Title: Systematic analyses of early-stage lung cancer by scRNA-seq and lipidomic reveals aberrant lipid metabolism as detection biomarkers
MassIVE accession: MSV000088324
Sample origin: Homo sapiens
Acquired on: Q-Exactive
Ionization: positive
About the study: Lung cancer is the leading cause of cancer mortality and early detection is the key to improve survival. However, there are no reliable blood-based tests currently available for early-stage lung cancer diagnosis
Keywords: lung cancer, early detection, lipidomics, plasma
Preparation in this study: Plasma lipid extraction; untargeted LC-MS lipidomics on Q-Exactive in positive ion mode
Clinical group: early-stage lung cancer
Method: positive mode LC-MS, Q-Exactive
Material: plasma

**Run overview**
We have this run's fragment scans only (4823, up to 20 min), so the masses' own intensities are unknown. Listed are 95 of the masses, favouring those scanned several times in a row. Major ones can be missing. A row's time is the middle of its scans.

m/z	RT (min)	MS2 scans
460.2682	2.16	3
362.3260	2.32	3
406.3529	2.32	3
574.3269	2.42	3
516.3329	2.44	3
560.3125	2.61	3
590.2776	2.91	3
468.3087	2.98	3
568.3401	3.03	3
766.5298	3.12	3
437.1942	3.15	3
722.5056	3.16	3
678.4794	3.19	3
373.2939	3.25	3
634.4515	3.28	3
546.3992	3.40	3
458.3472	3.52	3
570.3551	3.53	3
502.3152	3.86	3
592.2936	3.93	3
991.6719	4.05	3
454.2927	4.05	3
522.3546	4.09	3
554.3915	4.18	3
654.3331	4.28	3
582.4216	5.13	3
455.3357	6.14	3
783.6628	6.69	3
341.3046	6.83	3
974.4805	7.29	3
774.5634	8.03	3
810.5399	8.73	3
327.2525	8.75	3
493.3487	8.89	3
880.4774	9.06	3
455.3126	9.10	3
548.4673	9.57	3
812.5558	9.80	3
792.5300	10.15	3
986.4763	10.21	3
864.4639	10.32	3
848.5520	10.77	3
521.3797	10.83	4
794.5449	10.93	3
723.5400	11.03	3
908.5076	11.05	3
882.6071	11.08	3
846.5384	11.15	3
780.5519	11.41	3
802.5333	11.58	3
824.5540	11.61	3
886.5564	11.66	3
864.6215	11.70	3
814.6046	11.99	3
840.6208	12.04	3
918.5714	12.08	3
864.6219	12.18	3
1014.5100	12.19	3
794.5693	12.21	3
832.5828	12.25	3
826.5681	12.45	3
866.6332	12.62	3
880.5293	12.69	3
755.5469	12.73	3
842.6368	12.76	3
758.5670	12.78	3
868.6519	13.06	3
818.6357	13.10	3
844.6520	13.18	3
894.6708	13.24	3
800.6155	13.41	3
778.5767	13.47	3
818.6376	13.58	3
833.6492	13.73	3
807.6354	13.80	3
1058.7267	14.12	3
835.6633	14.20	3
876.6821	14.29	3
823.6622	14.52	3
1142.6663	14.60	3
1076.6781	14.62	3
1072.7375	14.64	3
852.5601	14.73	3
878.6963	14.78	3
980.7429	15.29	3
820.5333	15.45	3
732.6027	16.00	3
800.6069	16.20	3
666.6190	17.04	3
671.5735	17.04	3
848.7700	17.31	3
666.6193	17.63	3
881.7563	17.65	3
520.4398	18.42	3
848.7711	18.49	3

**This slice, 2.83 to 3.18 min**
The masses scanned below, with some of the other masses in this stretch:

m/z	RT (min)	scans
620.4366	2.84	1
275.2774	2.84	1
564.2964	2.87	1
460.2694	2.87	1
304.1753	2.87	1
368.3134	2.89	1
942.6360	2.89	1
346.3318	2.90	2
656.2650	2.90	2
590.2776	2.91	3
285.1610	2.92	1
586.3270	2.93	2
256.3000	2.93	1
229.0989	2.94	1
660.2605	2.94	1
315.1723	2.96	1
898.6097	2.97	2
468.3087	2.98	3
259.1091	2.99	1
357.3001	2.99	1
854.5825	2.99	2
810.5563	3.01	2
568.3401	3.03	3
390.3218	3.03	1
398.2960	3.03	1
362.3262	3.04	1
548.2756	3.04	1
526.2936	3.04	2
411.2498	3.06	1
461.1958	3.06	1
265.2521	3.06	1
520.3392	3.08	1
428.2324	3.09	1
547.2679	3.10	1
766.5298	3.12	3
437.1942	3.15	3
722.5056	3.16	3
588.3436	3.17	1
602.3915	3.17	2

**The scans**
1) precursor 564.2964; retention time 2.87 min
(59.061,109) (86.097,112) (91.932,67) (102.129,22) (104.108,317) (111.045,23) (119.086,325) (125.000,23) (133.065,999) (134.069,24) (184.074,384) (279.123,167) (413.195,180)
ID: Low-mass fragments fit 104.108 C5H14NO+, 86.097 C5H12N+, 59.061 C2H7N2+.

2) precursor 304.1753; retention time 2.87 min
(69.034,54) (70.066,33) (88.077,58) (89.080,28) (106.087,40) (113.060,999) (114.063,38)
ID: Likely C=C(C)C(=O)OCCOCCOCCOC(=O)C(=C)C (C14H22O6, [M+NH4]+).
Possible structures for C14H22O6 [M+NH4]+ (probability):
- C=C(C)C(=O)OCCOCCOCCOC(=O)C(=C)C: 70%
- not listed: 30%

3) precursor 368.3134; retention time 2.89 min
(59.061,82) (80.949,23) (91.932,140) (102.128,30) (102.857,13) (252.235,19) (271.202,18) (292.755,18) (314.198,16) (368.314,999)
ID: Composition C20H43NNaO3+; not identified further. Another ion of the same compound would help confirm this.

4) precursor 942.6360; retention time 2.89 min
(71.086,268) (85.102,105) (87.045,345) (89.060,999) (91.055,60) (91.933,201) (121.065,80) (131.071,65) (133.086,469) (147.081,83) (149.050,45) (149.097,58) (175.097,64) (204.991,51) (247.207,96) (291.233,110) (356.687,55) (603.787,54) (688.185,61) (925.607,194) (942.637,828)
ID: Fragments: 133.086 C6H13O3+, 89.060 C4H9O2+, 87.045 C4H7O2+. Tentatively CCCCCCCCCc1ccc(OCCOCCOCCOCCOCCOCCOCCOCCOCCOCCOCCOCCOCCOCCOCCOCCO)cc1 or a related isomer (C47H88O17, [M+NH4]+).
Possible structures for C47H88O17 [M+NH4]+ (probability):
- CCCCCCCCCc1ccc(OCCOCCOCCOCCOCCOCCOCCOCCOCCOCCOCCOCCOCCOCCOCCOCCO)cc1: 37%
- CCCCCCC(C)(C)c1ccc(OCCOCCOCCOCCOCCOCCOCCOCCOCCOCCOCCOCCOCCOCCOCCOCCO)cc1: 7%
- CCCCCC(C)(CC)c1ccc(OCCOCCOCCOCCOCCOCCOCCOCCOCCOCCOCCOCCOCCOCCOCCOCCO)cc1: 6%
- CCCC(C)(CC(C)C)c1ccc(OCCOCCOCCOCCOCCOCCOCCOCCOCCOCCOCCOCCOCCOCCOCCOCCO)cc1: 6%
- not listed: 44%

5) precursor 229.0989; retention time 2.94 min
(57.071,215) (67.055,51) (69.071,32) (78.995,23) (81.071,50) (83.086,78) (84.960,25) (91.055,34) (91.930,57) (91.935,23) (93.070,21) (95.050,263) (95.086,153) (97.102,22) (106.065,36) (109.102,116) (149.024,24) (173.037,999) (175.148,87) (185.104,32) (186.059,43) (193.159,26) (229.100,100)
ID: Mass differences fit C4H8 to 173.037. Fragment formulas: 173.037 C7H10O3P+, 109.102 C8H13+, 95.086 C7H11+, 83.086 C6H11+, 67.055 C5H7+, 57.071 C4H9+. C11H18O3P+; most likely C11H17O3P as [M+H]+. No structure assigned. Class: Benzene and substituted derivatives.
Possible structures for C11H17O3P [M+H]+ (probability):
- (4-tert-butylphenoxy)-methylphosphinic acid, CC(C)(C)c1ccc(OP(C)(=O)O)cc1: 10%
- [butoxy(methyl)phosphoryl]oxybenzene, CCCCOP(C)(=O)Oc1ccccc1: 5%
- not listed: 85%

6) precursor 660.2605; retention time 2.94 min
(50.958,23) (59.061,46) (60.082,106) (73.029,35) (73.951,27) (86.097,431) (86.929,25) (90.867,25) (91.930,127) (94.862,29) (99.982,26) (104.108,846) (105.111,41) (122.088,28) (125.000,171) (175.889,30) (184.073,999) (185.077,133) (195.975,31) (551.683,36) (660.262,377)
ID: Low-mass fragments fit 104.108 C5H14NO+, 86.097 C5H12N+, 60.082 C3H10N+.

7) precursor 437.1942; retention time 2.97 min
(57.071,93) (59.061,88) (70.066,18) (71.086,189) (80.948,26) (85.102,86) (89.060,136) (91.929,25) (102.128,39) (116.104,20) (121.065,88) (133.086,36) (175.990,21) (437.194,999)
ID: Tentative composition C24H30NaO6+. This scan alone may not settle the call.

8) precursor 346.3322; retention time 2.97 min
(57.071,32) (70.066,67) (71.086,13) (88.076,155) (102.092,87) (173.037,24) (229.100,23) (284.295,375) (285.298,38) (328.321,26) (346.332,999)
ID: Fragment formulas: 328.321 C20H42NO2+, 284.295 C18H38NO+, 102.092 C5H12NO+, 88.076 C4H10NO+, 70.066 C4H8N+, 57.071 C4H9+. Tentatively 2-[2-(2-hydroxyethoxy)ethyl-tetradecylamino]ethanol, CCCCCCCCCCCCCCN(CCO)CCOCCO or a related isomer (C20H43NO3, [M+H]+).

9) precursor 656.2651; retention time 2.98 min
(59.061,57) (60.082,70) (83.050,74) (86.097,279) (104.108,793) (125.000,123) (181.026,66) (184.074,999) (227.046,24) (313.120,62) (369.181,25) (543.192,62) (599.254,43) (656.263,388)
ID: Low-mass fragments fit 104.108 C5H14NO+, 86.097 C5H12N+, 60.082 C3H10N+, 59.061 C2H7N2+.

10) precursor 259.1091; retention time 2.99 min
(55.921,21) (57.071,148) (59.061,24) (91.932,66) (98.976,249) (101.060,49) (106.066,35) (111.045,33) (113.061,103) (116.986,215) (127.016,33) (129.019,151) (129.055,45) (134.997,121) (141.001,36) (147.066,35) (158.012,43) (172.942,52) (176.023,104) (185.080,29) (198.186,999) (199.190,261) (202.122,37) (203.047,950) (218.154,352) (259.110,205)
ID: Mass differences fit C4H8 to 203.047. Fragments: 203.047 C8H12O4P+, 57.071 C4H9+. Tentative composition C12H20O4P+. Some main peaks are unassigned, so the spectrum may be mixed.

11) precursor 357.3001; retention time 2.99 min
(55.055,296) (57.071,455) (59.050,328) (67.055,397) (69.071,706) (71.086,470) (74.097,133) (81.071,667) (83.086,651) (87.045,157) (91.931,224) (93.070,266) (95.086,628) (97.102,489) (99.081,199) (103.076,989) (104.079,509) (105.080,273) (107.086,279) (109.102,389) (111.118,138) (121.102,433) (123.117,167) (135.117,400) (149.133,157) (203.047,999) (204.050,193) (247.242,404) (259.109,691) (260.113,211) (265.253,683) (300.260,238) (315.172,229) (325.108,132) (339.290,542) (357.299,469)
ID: Mass differences fit H2O to 339.290. Assigned product ions: 103.076 C5H11O2+, 69.071 C5H9+. Composition C21H41O4+; not identified further. Class: Glycerolipids.

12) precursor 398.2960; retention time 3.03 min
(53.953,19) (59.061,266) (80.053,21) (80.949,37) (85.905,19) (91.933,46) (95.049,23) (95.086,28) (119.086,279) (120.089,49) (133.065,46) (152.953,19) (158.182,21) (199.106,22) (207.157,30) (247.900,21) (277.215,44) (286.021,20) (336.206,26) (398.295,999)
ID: Low-mass fragments fit 119.086 C9H11+, 95.086 C7H11+, 59.061 C2H7N2+.

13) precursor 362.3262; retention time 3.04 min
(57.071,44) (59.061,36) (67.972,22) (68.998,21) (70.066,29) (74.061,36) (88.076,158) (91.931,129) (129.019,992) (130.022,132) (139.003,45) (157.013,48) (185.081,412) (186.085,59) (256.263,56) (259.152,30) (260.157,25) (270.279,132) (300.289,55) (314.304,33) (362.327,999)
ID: Fragments: 270.279 C17H36NO+, 256.263 C16H34NO+, 88.076 C4H10NO+. Composition C20H44NO4+; not identified further.

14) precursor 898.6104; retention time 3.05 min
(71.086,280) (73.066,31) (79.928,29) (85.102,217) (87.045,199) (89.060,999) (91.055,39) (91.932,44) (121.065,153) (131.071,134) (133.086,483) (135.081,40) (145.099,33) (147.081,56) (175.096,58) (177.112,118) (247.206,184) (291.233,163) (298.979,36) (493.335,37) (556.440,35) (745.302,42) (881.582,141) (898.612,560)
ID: Fragment formulas: 133.086 C6H13O3+, 89.060 C4H9O2+, 85.102 C6H13+, 71.086 C5H11+. Tentatively CCCCCCCCCc1ccc(OCCOCCOCCOCCOCCOCCOCCOCCOCCOCCOCCOCCOCCOCCOCCO)cc1 or a related isomer (C45H84O16, [M+NH4]+). Class: Phenol ethers.
Possible structures for C45H84O16 [M+NH4]+ (probability):
- CCCCCCCCCc1ccc(OCCOCCOCCOCCOCCOCCOCCOCCOCCOCCOCCOCCOCCOCCOCCO)cc1: 38%
- CCCCCCCCCc1ccccc1OCCOCCOCCOCCOCCOCCOCCOCCOCCOCCOCCOCCOCCOCCOCCO: 6%
- CCC(C)CCC(CC)c1ccc(OCCOCCOCCOCCOCCOCCOCCOCCOCCOCCOCCOCCOCCOCCOCCO)cc1: 4%
- CCCCCCC(C)(C)c1ccc(OCCOCCOCCOCCOCCOCCOCCOCCOCCOCCOCCOCCOCCOCCOCCO)cc1: 4%
- CCCCCC(C)(CC)c1ccc(OCCOCCOCCOCCOCCOCCOCCOCCOCCOCCOCCOCCOCCOCCOCCO)cc1: 3%
- not listed: 45%

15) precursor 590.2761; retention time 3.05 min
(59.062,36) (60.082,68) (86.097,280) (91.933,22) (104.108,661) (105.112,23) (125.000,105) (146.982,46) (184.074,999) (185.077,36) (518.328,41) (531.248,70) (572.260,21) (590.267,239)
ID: Low-mass fragments fit 104.108 C5H14NO+, 86.097 C5H12N+, 60.082 C3H10N+.

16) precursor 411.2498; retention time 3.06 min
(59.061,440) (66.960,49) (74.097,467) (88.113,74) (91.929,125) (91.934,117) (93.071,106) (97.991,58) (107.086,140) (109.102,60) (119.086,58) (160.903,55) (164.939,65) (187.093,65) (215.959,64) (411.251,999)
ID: Composition C21H40KO5+; not identified further. Another ion of the same compound would help confirm this.

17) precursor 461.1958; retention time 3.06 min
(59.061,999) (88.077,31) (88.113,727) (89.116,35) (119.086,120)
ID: Low-mass fragments fit 119.086 C9H11+, 88.113 C5H14N+, 59.061 C2H7N2+. Formula candidates: C16H33N2O13+ 0.14.

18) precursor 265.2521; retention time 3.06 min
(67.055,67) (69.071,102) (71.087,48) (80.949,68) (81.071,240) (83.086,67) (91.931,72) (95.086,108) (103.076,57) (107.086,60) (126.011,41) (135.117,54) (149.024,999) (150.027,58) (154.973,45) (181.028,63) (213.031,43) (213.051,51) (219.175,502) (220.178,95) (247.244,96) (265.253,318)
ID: Low-mass fragments fit 95.086 C7H11+, 83.086 C6H11+, 81.071 C6H9+, 69.071 C5H9+, 67.055 C5H7+.

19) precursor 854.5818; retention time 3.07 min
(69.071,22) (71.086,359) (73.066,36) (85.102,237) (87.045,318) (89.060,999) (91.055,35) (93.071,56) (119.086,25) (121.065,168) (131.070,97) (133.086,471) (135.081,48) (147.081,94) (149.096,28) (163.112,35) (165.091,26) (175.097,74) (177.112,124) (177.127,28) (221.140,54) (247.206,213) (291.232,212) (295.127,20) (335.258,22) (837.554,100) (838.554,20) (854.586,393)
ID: Mass differences fit NH3 to 837.554. Peaks explained: 133.086 C6H13O3+, 89.060 C4H9O2+, 71.086 C5H11+. Tentatively CCCCCCCCCc1ccc(OCCOCCOCCOCCOCCOCCOCCOCCOCCOCCOCCOCCOCCOCCO)cc1 or a related isomer (C43H80O15, [M+NH4]+).
Possible structures for C43H80O15 [M+NH4]+ (probability):
- CCCCCCCCCc1ccc(OCCOCCOCCOCCOCCOCCOCCOCCOCCOCCOCCOCCOCCOCCO)cc1: 33%
- CCC(C)CCC(CC)c1ccc(OCCOCCOCCOCCOCCOCCOCCOCCOCCOCCOCCOCCOCCOCCO)cc1: 6%
- CCCCCCC(C)(C)c1ccc(OCCOCCOCCOCCOCCOCCOCCOCCOCCOCCOCCOCCOCCOCCO)cc1: 4%
- not listed: 57%

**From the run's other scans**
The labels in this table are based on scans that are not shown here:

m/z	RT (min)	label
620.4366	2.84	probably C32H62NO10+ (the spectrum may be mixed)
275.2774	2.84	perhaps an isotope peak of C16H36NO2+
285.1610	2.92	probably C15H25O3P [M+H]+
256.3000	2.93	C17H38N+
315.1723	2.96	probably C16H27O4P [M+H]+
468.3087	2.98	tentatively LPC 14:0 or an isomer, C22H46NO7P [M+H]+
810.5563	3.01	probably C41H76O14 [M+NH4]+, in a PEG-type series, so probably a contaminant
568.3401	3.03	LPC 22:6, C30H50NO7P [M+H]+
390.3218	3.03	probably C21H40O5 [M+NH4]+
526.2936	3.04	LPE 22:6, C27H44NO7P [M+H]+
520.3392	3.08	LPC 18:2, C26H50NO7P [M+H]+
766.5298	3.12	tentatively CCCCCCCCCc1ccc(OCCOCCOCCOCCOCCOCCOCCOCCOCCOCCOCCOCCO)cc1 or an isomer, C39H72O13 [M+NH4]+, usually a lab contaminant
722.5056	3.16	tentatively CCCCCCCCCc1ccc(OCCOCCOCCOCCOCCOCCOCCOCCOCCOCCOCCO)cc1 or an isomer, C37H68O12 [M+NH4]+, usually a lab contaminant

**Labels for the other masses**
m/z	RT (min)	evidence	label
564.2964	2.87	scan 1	unknown
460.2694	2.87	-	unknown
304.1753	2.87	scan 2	likely C=C(C)C(=O)OCCOCCOCCOC(=O)C(=C)C, C14H22O6 [M+NH4]+, usually a lab contaminant
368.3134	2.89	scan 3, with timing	probably [M+Na]+ of the molecule that gives 346.3318 (C20H43NO3), usually a lab contaminant
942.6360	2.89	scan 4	tentatively CCCCCCCCCc1ccc(OCCOCCOCCOCCOCCOCCOCCOCCOCCOCCOCCOCCOCCOCCOCCOCCO)cc1 or an isomer, C47H88O17 [M+NH4]+, usually a lab contaminant
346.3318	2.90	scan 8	tentatively 2-[2-(2-hydroxyethoxy)ethyl-tetradecylamino]ethanol or an isomer, C20H43NO3 [M+H]+, usually a lab contaminant
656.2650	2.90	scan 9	unknown
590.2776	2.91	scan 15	unknown
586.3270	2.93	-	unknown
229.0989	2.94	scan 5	probably C11H17O3P [M+H]+
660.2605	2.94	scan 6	unknown
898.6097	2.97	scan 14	tentatively CCCCCCCCCc1ccc(OCCOCCOCCOCCOCCOCCOCCOCCOCCOCCOCCOCCOCCOCCOCCO)cc1 or an isomer, C45H84O16 [M+NH4]+, usually a lab contaminant
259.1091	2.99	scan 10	tentatively C12H20O4P+ (the spectrum may be mixed)
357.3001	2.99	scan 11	C21H41O4+
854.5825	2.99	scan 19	tentatively CCCCCCCCCc1ccc(OCCOCCOCCOCCOCCOCCOCCOCCOCCOCCOCCOCCOCCOCCO)cc1 or an isomer, C43H80O15 [M+NH4]+, usually a lab contaminant
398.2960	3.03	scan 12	unknown
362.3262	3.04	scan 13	probably C20H44NO4+
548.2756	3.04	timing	probably [M+Na]+ of the molecule that gives 526.2936 (LPE 22:6)
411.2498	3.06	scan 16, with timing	probably [M+K]+ of the molecule that gives 390.3218 (C21H40O5)
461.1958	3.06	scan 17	unknown
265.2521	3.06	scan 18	unknown
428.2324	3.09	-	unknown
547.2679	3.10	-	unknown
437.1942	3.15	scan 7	tentatively C24H30NaO6+
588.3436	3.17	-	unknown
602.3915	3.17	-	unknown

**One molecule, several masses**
- At 2.90 min, 2 masses probably come from one molecule, tentatively 2-[2-(2-hydroxyethoxy)ethyl-tetradecylamino]ethanol or an isomer (C20H43NO3), usually a lab contaminant: 346.3318 [M+H]+ and 368.3134 [M+Na]+.
- At 3.03 min, 2 masses probably come from one molecule, C21H40O5: 390.3218 [M+NH4]+ and 411.2498 [M+K]+.
- At 3.04 min, 2 masses probably come from one molecule, LPE 22:6 (C27H44NO7P): 526.2936 [M+H]+ and 548.2756 [M+Na]+.